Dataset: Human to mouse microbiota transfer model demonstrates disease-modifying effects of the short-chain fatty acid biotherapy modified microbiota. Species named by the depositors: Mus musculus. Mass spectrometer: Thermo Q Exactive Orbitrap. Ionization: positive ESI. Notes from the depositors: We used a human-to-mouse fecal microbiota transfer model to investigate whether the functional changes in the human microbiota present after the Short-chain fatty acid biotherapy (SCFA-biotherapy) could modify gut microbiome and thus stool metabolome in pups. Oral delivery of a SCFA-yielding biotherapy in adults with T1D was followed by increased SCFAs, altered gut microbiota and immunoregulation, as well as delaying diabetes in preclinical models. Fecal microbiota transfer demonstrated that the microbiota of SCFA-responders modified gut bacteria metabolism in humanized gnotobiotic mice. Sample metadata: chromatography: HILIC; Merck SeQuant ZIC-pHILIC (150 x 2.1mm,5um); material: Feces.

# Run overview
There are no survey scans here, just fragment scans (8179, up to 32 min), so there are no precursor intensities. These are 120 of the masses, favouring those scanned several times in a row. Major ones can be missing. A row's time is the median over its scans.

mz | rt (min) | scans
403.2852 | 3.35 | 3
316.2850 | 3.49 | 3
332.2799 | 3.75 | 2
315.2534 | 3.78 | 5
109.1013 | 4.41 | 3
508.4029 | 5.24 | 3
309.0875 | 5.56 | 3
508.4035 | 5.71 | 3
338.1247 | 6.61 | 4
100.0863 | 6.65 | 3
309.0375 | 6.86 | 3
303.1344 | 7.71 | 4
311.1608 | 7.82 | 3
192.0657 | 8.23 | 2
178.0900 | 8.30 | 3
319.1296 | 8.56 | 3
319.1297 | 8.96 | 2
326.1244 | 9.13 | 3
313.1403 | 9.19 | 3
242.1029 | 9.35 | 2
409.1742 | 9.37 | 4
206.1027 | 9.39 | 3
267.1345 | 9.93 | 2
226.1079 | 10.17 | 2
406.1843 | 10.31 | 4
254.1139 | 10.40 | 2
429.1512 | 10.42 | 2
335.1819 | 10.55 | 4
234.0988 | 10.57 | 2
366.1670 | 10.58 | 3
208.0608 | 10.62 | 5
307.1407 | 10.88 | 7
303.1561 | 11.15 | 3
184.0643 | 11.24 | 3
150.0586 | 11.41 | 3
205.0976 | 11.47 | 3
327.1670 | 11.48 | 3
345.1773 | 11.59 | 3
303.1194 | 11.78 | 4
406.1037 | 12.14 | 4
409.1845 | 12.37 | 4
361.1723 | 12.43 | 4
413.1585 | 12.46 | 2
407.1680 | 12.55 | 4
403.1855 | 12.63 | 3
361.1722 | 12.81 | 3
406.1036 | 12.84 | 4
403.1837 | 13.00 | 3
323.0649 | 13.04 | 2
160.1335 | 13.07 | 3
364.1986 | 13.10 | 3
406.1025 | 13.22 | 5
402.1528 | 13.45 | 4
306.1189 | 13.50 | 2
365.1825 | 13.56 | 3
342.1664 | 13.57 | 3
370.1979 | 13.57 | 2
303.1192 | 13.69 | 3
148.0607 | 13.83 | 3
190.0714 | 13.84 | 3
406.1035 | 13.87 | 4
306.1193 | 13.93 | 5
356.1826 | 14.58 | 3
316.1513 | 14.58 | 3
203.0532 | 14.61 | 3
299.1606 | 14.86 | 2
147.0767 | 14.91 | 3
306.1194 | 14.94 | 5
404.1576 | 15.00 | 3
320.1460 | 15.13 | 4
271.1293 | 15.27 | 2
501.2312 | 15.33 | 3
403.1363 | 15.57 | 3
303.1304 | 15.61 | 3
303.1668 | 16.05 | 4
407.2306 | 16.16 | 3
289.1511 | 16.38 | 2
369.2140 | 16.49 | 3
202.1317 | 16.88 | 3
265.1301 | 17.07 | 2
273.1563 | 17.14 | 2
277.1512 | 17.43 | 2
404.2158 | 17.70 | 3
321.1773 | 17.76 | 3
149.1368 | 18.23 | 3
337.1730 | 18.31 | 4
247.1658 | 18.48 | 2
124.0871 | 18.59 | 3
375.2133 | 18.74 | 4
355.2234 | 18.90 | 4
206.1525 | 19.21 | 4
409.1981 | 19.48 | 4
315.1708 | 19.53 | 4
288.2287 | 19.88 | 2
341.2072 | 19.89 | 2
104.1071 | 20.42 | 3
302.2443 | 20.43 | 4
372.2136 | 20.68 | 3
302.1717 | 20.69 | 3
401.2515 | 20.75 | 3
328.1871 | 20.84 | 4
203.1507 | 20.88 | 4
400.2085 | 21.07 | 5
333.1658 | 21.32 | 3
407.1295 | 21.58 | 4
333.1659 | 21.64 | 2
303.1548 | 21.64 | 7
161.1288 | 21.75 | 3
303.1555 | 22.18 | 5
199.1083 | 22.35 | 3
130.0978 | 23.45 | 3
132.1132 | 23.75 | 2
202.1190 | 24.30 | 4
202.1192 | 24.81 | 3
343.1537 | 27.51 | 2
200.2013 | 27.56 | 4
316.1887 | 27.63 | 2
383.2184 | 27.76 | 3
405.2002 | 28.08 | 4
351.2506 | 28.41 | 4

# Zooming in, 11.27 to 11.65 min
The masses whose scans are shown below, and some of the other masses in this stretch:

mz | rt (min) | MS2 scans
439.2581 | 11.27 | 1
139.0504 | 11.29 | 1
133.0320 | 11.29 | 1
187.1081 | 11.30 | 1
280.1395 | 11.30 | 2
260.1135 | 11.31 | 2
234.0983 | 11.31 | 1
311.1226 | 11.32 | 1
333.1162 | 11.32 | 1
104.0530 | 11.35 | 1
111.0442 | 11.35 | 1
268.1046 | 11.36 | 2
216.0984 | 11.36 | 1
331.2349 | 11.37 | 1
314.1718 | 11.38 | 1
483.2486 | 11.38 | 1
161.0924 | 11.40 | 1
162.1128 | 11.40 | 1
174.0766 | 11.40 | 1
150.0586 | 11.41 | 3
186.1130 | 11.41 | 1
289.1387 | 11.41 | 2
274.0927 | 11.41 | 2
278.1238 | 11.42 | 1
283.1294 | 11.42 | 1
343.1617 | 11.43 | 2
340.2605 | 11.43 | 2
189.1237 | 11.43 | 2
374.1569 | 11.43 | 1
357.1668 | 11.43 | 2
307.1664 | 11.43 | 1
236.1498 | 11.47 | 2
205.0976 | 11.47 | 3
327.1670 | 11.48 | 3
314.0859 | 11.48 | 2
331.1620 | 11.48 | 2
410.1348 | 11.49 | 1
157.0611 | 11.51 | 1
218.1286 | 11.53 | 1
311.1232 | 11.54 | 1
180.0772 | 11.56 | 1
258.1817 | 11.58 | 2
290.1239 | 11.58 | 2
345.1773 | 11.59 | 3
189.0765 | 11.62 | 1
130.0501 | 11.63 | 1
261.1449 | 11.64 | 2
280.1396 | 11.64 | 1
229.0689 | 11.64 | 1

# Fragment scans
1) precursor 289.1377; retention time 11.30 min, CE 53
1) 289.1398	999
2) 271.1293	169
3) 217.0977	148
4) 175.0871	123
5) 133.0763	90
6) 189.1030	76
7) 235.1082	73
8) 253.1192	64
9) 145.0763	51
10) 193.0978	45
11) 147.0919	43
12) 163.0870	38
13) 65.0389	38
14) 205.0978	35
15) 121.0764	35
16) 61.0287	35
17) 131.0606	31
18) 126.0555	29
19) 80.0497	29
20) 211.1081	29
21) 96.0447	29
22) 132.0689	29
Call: By mass alone: 147.0919 C9H11N2+, 145.0763 C9H9N2+, 133.0763 C8H9N2+, 131.0606 C8H7N2+, 121.0764 C7H9N2+, 96.0447 C5H6NO+, 80.0497 C5H6N+, 65.0389 C5H5+, 61.0287 C2H5O2+. No formula scored well. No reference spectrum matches.

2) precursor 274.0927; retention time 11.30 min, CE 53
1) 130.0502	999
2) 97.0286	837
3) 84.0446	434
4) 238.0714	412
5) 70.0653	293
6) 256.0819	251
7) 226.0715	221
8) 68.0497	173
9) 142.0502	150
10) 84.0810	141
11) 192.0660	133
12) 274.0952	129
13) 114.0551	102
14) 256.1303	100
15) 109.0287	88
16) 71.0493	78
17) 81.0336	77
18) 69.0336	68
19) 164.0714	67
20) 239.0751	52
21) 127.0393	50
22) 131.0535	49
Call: The ion is C11H16NO7+. Likely class: Carboxylic acids and derivatives.
Possible structures for C11H17NO8 [M+H-H2O]+ (probability):
- N-Fructosyl pyroglutamate, O=C(O)C1CCC(=O)N1CC1(O)OC(CO)C(O)C1O, p=0.12
- O=C(O)C1CCC(=O)N1CC1(O)OCC(O)C(O)C1O, p=0.07
- O=C(CN1C(=O)CCC1C(=O)O)C(O)C(O)C(O)CO, p=0.04
- none of these, p=0.77
Peak assignments:
- 68.0497: C4H6N+
- 69.0336: C4H5O+
- 70.0653: C4H8N+
- 71.0493: C4H7O+
- 81.0336: C5H5O+
- 84.0446: C4H6NO+
- 84.0810: C5H10N+
- 97.0286: C5H5O2+
- 109.0287: C6H5O2+
- 114.0551: C5H8NO2+
- 127.0393: C6H7O3+
- 130.0502: C5H8NO3+
- 142.0502: C6H8NO3+
- 164.0714: C9H10NO2+
- 192.0660: C10H10NO3+
- 226.0715: C10H12NO5+
- 238.0714: C11H12NO5+
- 256.0819: C11H14NO6+
- 274.0952: precursor

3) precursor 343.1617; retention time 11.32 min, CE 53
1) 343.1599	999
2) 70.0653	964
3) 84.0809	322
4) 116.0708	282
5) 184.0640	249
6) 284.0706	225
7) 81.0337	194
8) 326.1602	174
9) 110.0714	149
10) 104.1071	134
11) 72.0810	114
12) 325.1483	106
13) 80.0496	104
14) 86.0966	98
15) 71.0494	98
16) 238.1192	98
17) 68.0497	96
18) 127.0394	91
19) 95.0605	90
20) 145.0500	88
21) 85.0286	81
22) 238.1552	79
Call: The ion is C14H23N4O6+. Another ion of the same compound would help confirm this.
Peak assignments:
- 68.0497: C4H6N+
- 70.0653: C4H8N+
- 71.0494: C4H7O+
- 72.0810: C4H10N+
- 80.0496: C5H6N+
- 81.0337: C5H5O+
- 84.0809: C5H10N+
- 85.0286: C4H5O2+
- 86.0966: C5H12N+
- 95.0605: C5H7N2+
- 104.1071: C5H14NO+
- 110.0714: C5H8N3+
- 116.0708: C5H10NO2+
- 127.0394: C6H7O3+
- 145.0500: C6H9O4+
- 184.0640: C11H8N2O+•
- 238.1192: C11H16N3O3+
- 238.1552: C12H20N3O2+
- 343.1599: precursor

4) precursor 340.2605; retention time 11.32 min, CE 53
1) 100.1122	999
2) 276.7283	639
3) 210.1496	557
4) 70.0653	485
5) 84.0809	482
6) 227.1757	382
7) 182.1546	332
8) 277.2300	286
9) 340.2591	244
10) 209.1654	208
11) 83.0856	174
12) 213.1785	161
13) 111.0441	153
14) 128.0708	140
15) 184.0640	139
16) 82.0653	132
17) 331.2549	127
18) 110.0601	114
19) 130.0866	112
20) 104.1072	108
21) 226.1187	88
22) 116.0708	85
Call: By mass alone: 130.0866 C6H12NO2+, 128.0708 C6H10NO2+, 116.0708 C5H10NO2+, 111.0441 C6H7O2+, 110.0601 C6H8NO+, 104.1072 C5H14NO+, 100.1122 C6H14N+, 84.0809 C5H10N+, 83.0856 C6H11+, 82.0653 C5H8N+, 70.0653 C4H8N+. Often a marker: 84.0809 (lysine or pipecolate immonium), 70.0653 (proline immonium); isomers are possible. No formula scored well. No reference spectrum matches.

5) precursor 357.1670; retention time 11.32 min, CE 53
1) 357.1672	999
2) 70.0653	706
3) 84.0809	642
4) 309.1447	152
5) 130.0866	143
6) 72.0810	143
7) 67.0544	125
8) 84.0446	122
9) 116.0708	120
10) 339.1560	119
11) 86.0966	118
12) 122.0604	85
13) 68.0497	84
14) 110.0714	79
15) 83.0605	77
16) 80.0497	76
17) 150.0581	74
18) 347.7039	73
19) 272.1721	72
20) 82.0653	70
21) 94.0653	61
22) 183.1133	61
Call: Candidate ion formulas, none certain: C16H25N2O7+, score 0.60; C17H29N2O2S2+, score 0.34. The first would be C16H24N2O7 as [M+H]+. If C16H25N2O7+: fragment formulas: 339.1560 C16H23N2O6+, 309.1447 C15H21N2O5+, 183.1133 C9H15N2O2+, 130.0866 C6H12NO2+, 122.0604 C7H8NO+, 116.0708 C5H10NO2+, 94.0653 C6H8N+, 86.0966 C5H12N+, 84.0809 C5H10N+, 84.0446 C4H6NO+, 83.0605 C4H7N2+, 82.0653 C5H8N+, 80.0497 C5H6N+, 72.0810 C4H10N+, 70.0653 C4H8N+, 68.0497 C4H6N+, 67.0544 C5H7+. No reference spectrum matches. The spectrum may be mixed.

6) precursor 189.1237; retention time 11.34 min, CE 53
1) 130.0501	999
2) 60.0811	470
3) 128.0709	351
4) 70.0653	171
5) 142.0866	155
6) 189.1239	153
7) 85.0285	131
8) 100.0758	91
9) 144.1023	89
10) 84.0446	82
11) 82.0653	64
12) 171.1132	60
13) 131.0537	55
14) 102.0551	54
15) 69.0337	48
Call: The ion is C8H17N2O3+.
Possible structures for C8H16N2O3 [M+H]+ (probability):
- DIBOA tetrahexose, C[N+](C)(C)C(CCC(N)=O)C(=O)[O-], p=0.28
- none of these, p=0.72
Peak assignments:
- 60.0811: C3H10N+
- 69.0337: C4H5O+
- 70.0653: C4H8N+
- 82.0653: C5H8N+
- 84.0446: C4H6NO+
- 85.0285: C4H5O2+
- 100.0758: C5H10NO+
- 102.0551: C4H8NO2+
- 128.0709: C6H10NO2+
- 130.0501: C5H8NO3+
- 142.0866: C7H12NO2+
- 144.1023: C7H14NO2+
- 171.1132: C8H15N2O2+
- 189.1239: precursor

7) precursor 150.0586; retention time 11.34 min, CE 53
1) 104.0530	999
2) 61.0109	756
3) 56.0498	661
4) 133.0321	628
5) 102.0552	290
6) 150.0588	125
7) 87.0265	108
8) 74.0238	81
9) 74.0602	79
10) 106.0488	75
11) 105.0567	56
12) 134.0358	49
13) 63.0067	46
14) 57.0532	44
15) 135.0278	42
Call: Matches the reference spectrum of Methionine. Formula C5H11NO2S, ion [M+H]+, structure C(CC(N)C(=O)O)SC.
Peak assignments:
- 56.0498: C3H6N+
- 61.0109: C2H5S+
- 74.0238: C2H4NO2+
- 74.0602: C3H8NO+
- 87.0265: C4H7S+
- 102.0552: C4H8NO2+
- 104.0530: C4H10NS+
- 133.0321: C5H9O2S+
- 150.0588: precursor

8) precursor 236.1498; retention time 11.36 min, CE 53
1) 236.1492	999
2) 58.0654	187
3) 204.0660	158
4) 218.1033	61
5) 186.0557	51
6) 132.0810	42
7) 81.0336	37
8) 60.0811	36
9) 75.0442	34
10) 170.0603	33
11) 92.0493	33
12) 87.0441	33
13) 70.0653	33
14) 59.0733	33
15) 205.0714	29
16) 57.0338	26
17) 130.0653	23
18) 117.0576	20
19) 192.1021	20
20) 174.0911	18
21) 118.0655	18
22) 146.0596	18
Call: Best ion formula, uncertain: C10H22NO5+. The call may need more than this one scan. The spectrum may be mixed.
Possible structures for C10H21NO5 [M+H]+ (probability):
- C[N+](C)(C)C(CCOCC(O)CO)C(=O)[O-], p=0.53
- none of these, p=0.47
Peak assignments:
- 57.0338: C3H5O+
- 58.0654: C3H8N+
- 60.0811: C3H10N+
- 70.0653: C4H8N+
- 75.0442: C3H7O2+
- 81.0336: C5H5O+
- 87.0441: C4H7O2+
- 92.0493: C6H6N+
- 117.0576: C8H7N+•
- 118.0655: C8H8N+
- 132.0810: C9H10N+
- 236.1492: precursor

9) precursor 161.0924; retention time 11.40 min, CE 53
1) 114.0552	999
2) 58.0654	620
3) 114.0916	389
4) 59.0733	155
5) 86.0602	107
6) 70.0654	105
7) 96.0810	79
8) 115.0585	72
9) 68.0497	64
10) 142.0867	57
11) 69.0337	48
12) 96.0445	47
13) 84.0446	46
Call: Likely formula C6H9NO3 ([M+NH4]+, ion C6H13N2O3+).
Peak assignments:
- 58.0654: C3H8N+
- 68.0497: C4H6N+
- 69.0337: C4H5O+
- 70.0654: C4H8N+
- 84.0446: C4H6NO+
- 86.0602: C4H8NO+
- 96.0445: C5H6NO+
- 114.0552: C5H8NO2+

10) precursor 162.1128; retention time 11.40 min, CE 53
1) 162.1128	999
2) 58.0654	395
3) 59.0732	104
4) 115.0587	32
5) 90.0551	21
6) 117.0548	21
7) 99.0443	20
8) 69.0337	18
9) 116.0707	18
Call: The ion is C7H16NO3+.
Peak assignments:
- 58.0654: C3H8N+
- 69.0337: C4H5O+
- 90.0551: C3H8NO2+
- 99.0443: C5H7O2+
- 116.0707: C5H10NO2+
- 117.0548: C5H9O3+
- 162.1128: precursor

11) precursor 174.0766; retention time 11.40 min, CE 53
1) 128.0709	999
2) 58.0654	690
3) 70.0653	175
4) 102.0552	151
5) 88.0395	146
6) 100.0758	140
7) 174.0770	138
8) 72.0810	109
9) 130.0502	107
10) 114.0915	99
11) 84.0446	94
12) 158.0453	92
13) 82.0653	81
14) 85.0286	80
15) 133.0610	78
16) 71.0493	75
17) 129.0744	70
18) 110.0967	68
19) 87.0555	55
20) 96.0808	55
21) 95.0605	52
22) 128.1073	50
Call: Likely formula C7H11NO4 ([M+H]+, ion C7H12NO4+). The spectrum may be mixed.
Peak assignments:
- 58.0654: C3H8N+
- 70.0653: C4H8N+
- 71.0493: C4H7O+
- 72.0810: C4H10N+
- 82.0653: C5H8N+
- 84.0446: C4H6NO+
- 85.0286: C4H5O2+
- 88.0395: C3H6NO2+
- 96.0808: C6H10N+
- 100.0758: C5H10NO+
- 102.0552: C4H8NO2+
- 128.0709: C6H10NO2+
- 130.0502: C5H8NO3+
- 158.0453: C6H8NO4+
- 174.0770: precursor

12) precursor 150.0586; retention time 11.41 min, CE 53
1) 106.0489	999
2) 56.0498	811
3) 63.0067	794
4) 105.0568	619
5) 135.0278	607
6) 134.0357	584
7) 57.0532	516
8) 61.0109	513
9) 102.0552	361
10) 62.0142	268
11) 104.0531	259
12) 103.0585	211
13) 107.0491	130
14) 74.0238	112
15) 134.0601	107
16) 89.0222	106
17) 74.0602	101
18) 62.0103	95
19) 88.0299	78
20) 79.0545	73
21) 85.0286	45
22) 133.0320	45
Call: The ion is C5H12NO2S+. Much of the strong signal is not assigned to this ion.

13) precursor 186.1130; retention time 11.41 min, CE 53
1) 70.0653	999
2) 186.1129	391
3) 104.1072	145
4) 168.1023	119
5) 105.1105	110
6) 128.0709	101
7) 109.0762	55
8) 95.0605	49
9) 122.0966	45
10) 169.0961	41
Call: The ion is C9H16NO3+.
Peak assignments:
- 70.0653: C4H8N+
- 104.1072: C5H14NO+
- 122.0966: C8H12N+
- 128.0709: C6H10NO2+
- 168.1023: C9H14NO2+
- 186.1129: precursor

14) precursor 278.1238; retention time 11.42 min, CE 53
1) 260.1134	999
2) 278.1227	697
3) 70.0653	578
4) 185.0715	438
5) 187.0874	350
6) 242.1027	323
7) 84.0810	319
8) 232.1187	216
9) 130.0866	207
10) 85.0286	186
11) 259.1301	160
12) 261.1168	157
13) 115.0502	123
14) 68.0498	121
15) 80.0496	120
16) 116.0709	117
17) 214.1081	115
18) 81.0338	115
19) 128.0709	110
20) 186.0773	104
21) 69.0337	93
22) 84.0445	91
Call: Likely formula C11H19NO7 ([M+H]+, ion C11H20NO7+).
Possible structures for C11H19NO7 [M+H]+ (probability):
- O=C(CN1CCCC1C(=O)O)C(O)C(O)C(O)CO, p=0.16
- N-(1-Deoxy-1-fructosyl)proline, O=C(O)C1CCCN1CC1(O)OC(CO)C(O)C1O, p=0.15
- O=C(O)C1CCCN1CC1(O)OCC(O)C(O)C1O, p=0.09
- none of these, p=0.60
Peak assignments:
- 68.0498: C4H6N+
- 69.0337: C4H5O+
- 70.0653: C4H8N+
- 80.0496: C5H6N+
- 81.0338: C5H5O+
- 84.0445: C4H6NO+
- 84.0810: C5H10N+
- 85.0286: C4H5O2+
- 116.0709: C5H10NO2+
- 128.0709: C6H10NO2+
- 130.0866: C6H12NO2+
- 214.1081: C10H16NO4+
- 232.1187: C10H18NO5+
- 242.1027: C11H16NO5+
- 260.1134: C11H18NO6+
- 278.1227: precursor

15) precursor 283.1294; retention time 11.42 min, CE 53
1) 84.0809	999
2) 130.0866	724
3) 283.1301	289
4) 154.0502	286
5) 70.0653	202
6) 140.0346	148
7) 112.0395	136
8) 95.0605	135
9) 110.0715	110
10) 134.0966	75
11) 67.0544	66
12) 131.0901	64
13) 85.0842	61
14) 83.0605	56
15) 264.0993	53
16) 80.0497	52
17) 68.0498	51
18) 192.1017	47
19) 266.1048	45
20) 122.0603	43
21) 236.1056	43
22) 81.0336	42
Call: Best ion formula, uncertain: C13H19N2O5+.
Peak assignments:
- 67.0544: C5H7+
- 68.0498: C4H6N+
- 70.0653: C4H8N+
- 80.0497: C5H6N+
- 81.0336: C5H5O+
- 83.0605: C4H7N2+
- 84.0809: C5H10N+
- 95.0605: C5H7N2+
- 112.0395: C5H6NO2+
- 122.0603: C7H8NO+
- 130.0866: C6H12NO2+
- 134.0966: C9H12N+
- 140.0346: C6H6NO3+
- 154.0502: C7H8NO3+
- 192.1017: C11H14NO2+
- 283.1301: precursor

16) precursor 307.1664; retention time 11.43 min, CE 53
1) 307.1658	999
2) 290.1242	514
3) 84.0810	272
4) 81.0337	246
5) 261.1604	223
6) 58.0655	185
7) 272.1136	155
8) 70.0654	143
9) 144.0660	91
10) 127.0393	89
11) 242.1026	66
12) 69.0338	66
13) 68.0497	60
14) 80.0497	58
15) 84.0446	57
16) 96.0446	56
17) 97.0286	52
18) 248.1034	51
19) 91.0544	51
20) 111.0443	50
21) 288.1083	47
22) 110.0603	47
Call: Best ion formula, uncertain: C16H23N2O4+. The call may need more than this one scan.
Peak assignments:
- 58.0655: C3H8N+
- 68.0497: C4H6N+
- 69.0338: C4H5O+
- 70.0654: C4H8N+
- 80.0497: C5H6N+
- 81.0337: C5H5O+
- 84.0446: C4H6NO+
- 84.0810: C5H10N+
- 91.0544: C7H7+
- 96.0446: C5H6NO+
- 97.0286: C5H5O2+
- 110.0603: C6H8NO+
- 111.0443: C6H7O2+
- 127.0393: C6H7O3+
- 144.0660: C6H10NO3+
- 261.1604: C15H21N2O2+
- 307.1658: precursor

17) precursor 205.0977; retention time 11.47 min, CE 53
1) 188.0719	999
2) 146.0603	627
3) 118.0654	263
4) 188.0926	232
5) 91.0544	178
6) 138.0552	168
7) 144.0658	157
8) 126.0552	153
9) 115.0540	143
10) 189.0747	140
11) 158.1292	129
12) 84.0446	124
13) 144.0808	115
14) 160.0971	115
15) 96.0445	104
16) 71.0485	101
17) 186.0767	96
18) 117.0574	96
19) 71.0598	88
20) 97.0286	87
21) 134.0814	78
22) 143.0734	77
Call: Precursor loses NH3 to 188.0719. By mass alone: 158.1292 C7H16N3O+, 144.0808 C10H10N+, 138.0552 C7H8NO2+, 126.0552 C6H8NO2+, 118.0654 C8H8N+, 115.0540 C9H7+, 97.0286 C5H5O2+, 96.0445 C5H6NO+, 91.0544 C7H7+, 84.0446 C4H6NO+. Often a marker: 91.0544 (benzyl or tropylium); isomers are possible. No formula scored well. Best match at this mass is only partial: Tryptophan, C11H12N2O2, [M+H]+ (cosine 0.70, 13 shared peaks).

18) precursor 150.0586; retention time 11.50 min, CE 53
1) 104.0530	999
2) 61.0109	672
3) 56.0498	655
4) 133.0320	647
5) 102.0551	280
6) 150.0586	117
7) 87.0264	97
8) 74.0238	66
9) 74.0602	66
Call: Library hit: Methionine; C5H11NO2S; [M+H]+; CSCCC(N)C(=O)O.
Peak assignments:
- 56.0498: C3H6N+
- 61.0109: C2H5S+
- 74.0238: C2H4NO2+
- 74.0602: C3H8NO+
- 87.0264: C4H7S+
- 102.0551: C4H8NO2+
- 104.0530: C4H10NS+
- 133.0320: C5H9O2S+
- 150.0586: precursor

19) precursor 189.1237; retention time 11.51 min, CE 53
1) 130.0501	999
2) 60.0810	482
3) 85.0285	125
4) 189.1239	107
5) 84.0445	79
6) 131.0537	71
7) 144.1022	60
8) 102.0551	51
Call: The ion is C8H17N2O3+.
Peak assignments:
- 60.0810: C3H10N+
- 84.0445: C4H6NO+
- 85.0285: C4H5O2+
- 102.0551: C4H8NO2+
- 130.0501: C5H8NO3+
- 144.1022: C7H14NO2+
- 189.1239: precursor

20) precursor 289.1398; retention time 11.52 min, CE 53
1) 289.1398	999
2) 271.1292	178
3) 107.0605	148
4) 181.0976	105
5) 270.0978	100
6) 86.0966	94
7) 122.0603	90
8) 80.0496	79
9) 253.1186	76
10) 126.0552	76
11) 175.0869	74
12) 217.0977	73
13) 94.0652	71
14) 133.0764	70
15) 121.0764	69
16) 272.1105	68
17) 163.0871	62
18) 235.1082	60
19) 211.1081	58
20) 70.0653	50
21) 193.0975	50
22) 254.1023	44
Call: Likely formula C12H20N2O6 ([M+H]+, ion C12H21N2O6+).
Possible structures for C12H20N2O6 [M+H]+ (probability):
- 4-[6-(2,3,4-trihydroxybutyl)pyrazin-2-yl]butane-1,2,3-triol, OCC(O)C(O)Cc1cncc(CC(O)C(O)CO)n1, p=0.09
- 4-[5-(2,3,4-trihydroxybutyl)pyrazin-2-yl]butane-1,2,3-triol, OCC(O)C(O)Cc1cnc(CC(O)C(O)CO)cn1 (in silico), p=0.09
- 1-[5-(3,4-dihydroxybutyl)pyrazin-2-yl]butane-1,2,3,4-tetrol, OCC(O)CCc1cnc(C(O)C(O)C(O)CO)cn1, p=0.09
- OCC(O)CC(O)c1cnc(CC(O)C(O)CO)cn1, p=0.06
- none of these, p=0.67
Peak assignments:
- 70.0653: C4H8N+
- 80.0496: C5H6N+
- 86.0966: C5H12N+
- 94.0652: C6H8N+
- 107.0605: C6H7N2+
- 121.0764: C7H9N2+
- 122.0603: C7H8NO+
- 126.0552: C6H8NO2+
- 133.0764: C8H9N2+
- 163.0871: C9H11N2O+
- 175.0869: C10H11N2O+
- 181.0976: C9H13N2O2+
- 193.0975: C10H13N2O2+
- 211.1081: C10H15N2O3+
- 217.0977: C12H13N2O2+
- 235.1082: C12H15N2O3+
- 253.1186: C12H17N2O4+
- 254.1023: C12H16NO5+
- 271.1292: C12H19N2O5+
- 289.1398: precursor

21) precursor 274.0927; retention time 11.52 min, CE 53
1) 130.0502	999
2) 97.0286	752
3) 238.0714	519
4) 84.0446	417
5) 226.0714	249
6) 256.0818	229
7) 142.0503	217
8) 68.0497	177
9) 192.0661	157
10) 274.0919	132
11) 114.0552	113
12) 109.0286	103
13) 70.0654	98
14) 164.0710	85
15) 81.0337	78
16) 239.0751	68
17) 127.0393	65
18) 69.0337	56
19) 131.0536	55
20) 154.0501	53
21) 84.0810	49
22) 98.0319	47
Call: The ion is C11H16NO7+. Likely class: Carboxylic acids and derivatives.
Possible structures for C11H17NO8 [M+H-H2O]+ (probability):
- N-Fructosyl pyroglutamate, O=C(O)C1CCC(=O)N1CC1(O)OC(CO)C(O)C1O, p=0.12
- O=C(O)C1CCC(=O)N1CC1(O)OCC(O)C(O)C1O, p=0.07
- O=C(CN1C(=O)CCC1C(=O)O)C(O)C(O)C(O)CO, p=0.04
- none of these, p=0.77
Peak assignments:
- 68.0497: C4H6N+
- 69.0337: C4H5O+
- 70.0654: C4H8N+
- 81.0337: C5H5O+
- 84.0446: C4H6NO+
- 84.0810: C5H10N+
- 97.0286: C5H5O2+
- 109.0286: C6H5O2+
- 114.0552: C5H8NO2+
- 127.0393: C6H7O3+
- 130.0502: C5H8NO3+
- 142.0503: C6H8NO3+
- 154.0501: C7H8NO3+
- 164.0710: C9H10NO2+
- 192.0661: C10H10NO3+
- 226.0714: C10H12NO5+
- 238.0714: C11H12NO5+
- 256.0818: C11H14NO6+
- 274.0919: precursor

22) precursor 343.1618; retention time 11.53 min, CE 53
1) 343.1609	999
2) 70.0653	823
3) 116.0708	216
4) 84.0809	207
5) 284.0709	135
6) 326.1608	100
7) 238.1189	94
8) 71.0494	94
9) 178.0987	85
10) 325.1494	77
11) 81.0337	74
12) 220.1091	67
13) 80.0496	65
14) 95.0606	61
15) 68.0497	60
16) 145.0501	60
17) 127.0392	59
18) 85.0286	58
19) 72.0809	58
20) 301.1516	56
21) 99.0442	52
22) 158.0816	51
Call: The ion is C14H23N4O6+. Another ion of the same compound would help confirm this.
Peak assignments:
- 68.0497: C4H6N+
- 70.0653: C4H8N+
- 71.0494: C4H7O+
- 72.0809: C4H10N+
- 80.0496: C5H6N+
- 81.0337: C5H5O+
- 84.0809: C5H10N+
- 85.0286: C4H5O2+
- 95.0606: C5H7N2+
- 99.0442: C5H7O2+
- 116.0708: C5H10NO2+
- 127.0392: C6H7O3+
- 145.0501: C6H9O4+
- 158.0816: C7H12NO3+
- 220.1091: C11H14N3O2+
- 238.1189: C11H16N3O3+
- 301.1516: C12H21N4O5+
- 343.1609: precursor

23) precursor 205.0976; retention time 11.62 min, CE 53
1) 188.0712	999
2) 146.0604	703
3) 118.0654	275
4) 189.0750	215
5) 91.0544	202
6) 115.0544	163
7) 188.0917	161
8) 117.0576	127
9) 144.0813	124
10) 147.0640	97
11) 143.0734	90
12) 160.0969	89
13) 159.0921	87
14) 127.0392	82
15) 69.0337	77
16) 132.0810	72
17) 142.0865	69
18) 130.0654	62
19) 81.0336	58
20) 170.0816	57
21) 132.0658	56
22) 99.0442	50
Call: C11H12N2O2, [M+H]+: Tryptophan or an isomer (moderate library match). NC(Cc1c[nH]c2ccccc12)C(=O)O.
Peak assignments:
- 91.0544: C7H7+
- 115.0544: C9H7+
- 117.0576: C8H7N+•
- 118.0654: C8H8N+
- 130.0654: C9H8N+
- 132.0810: C9H10N+
- 144.0813: C10H10N+
- 146.0604: C9H8NO+
- 159.0921: C10H11N2+
- 188.0712: C11H10NO2+

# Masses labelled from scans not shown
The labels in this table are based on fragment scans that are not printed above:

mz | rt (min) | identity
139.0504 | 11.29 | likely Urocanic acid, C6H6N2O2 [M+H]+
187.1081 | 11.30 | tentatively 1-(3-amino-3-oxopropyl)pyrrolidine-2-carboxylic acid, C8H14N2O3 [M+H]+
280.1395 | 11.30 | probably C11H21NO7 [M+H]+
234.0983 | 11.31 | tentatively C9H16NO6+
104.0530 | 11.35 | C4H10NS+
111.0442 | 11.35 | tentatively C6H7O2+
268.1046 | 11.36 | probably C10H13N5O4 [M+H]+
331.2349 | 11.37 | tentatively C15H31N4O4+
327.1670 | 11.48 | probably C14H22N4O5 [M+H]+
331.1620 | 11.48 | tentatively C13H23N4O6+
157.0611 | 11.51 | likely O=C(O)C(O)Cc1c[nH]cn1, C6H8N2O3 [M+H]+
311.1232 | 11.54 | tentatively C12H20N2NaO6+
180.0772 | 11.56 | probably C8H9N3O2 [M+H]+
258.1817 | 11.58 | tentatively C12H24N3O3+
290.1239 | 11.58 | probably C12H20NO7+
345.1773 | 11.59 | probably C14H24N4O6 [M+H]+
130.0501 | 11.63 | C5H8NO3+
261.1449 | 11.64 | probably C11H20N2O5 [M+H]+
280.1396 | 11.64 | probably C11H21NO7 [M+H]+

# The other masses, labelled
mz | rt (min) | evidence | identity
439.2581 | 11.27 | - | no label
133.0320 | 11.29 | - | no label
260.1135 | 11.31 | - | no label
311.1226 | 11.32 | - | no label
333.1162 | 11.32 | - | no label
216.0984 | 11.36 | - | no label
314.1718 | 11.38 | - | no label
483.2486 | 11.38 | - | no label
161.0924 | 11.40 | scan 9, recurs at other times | probably C6H9NO3 [M+NH4]+ (perhaps background, or a peak's tail)
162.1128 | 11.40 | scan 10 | C7H16NO3+
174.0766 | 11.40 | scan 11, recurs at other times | probably C7H11NO4 [M+H]+ (the spectrum may be mixed) (perhaps background, or a peak's tail)
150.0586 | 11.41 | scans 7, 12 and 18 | putatively Methionine, C5H11NO2S [M+H]+
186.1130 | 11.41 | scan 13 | C9H16NO3+
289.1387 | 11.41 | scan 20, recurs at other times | probably C12H20N2O6 [M+H]+ (perhaps background, or a peak's tail)
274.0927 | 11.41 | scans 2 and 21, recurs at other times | C11H16NO7+ (perhaps background, or a peak's tail)
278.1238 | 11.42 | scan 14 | probably C11H19NO7 [M+H]+
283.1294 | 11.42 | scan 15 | tentatively C13H19N2O5+
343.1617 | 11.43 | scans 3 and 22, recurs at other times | probably C14H23N4O6+ (perhaps background, or a peak's tail)
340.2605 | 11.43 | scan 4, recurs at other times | no label (perhaps background, or a peak's tail)
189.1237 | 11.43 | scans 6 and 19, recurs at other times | C8H17N2O3+ (perhaps background, or a peak's tail)
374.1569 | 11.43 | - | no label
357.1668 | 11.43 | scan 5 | no label
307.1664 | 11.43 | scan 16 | tentatively C16H23N2O4+
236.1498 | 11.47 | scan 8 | tentatively C10H22NO5+ (the spectrum may be mixed)
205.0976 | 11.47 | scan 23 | tentatively Tryptophan or an isomer, C11H12N2O2 [M+H]+
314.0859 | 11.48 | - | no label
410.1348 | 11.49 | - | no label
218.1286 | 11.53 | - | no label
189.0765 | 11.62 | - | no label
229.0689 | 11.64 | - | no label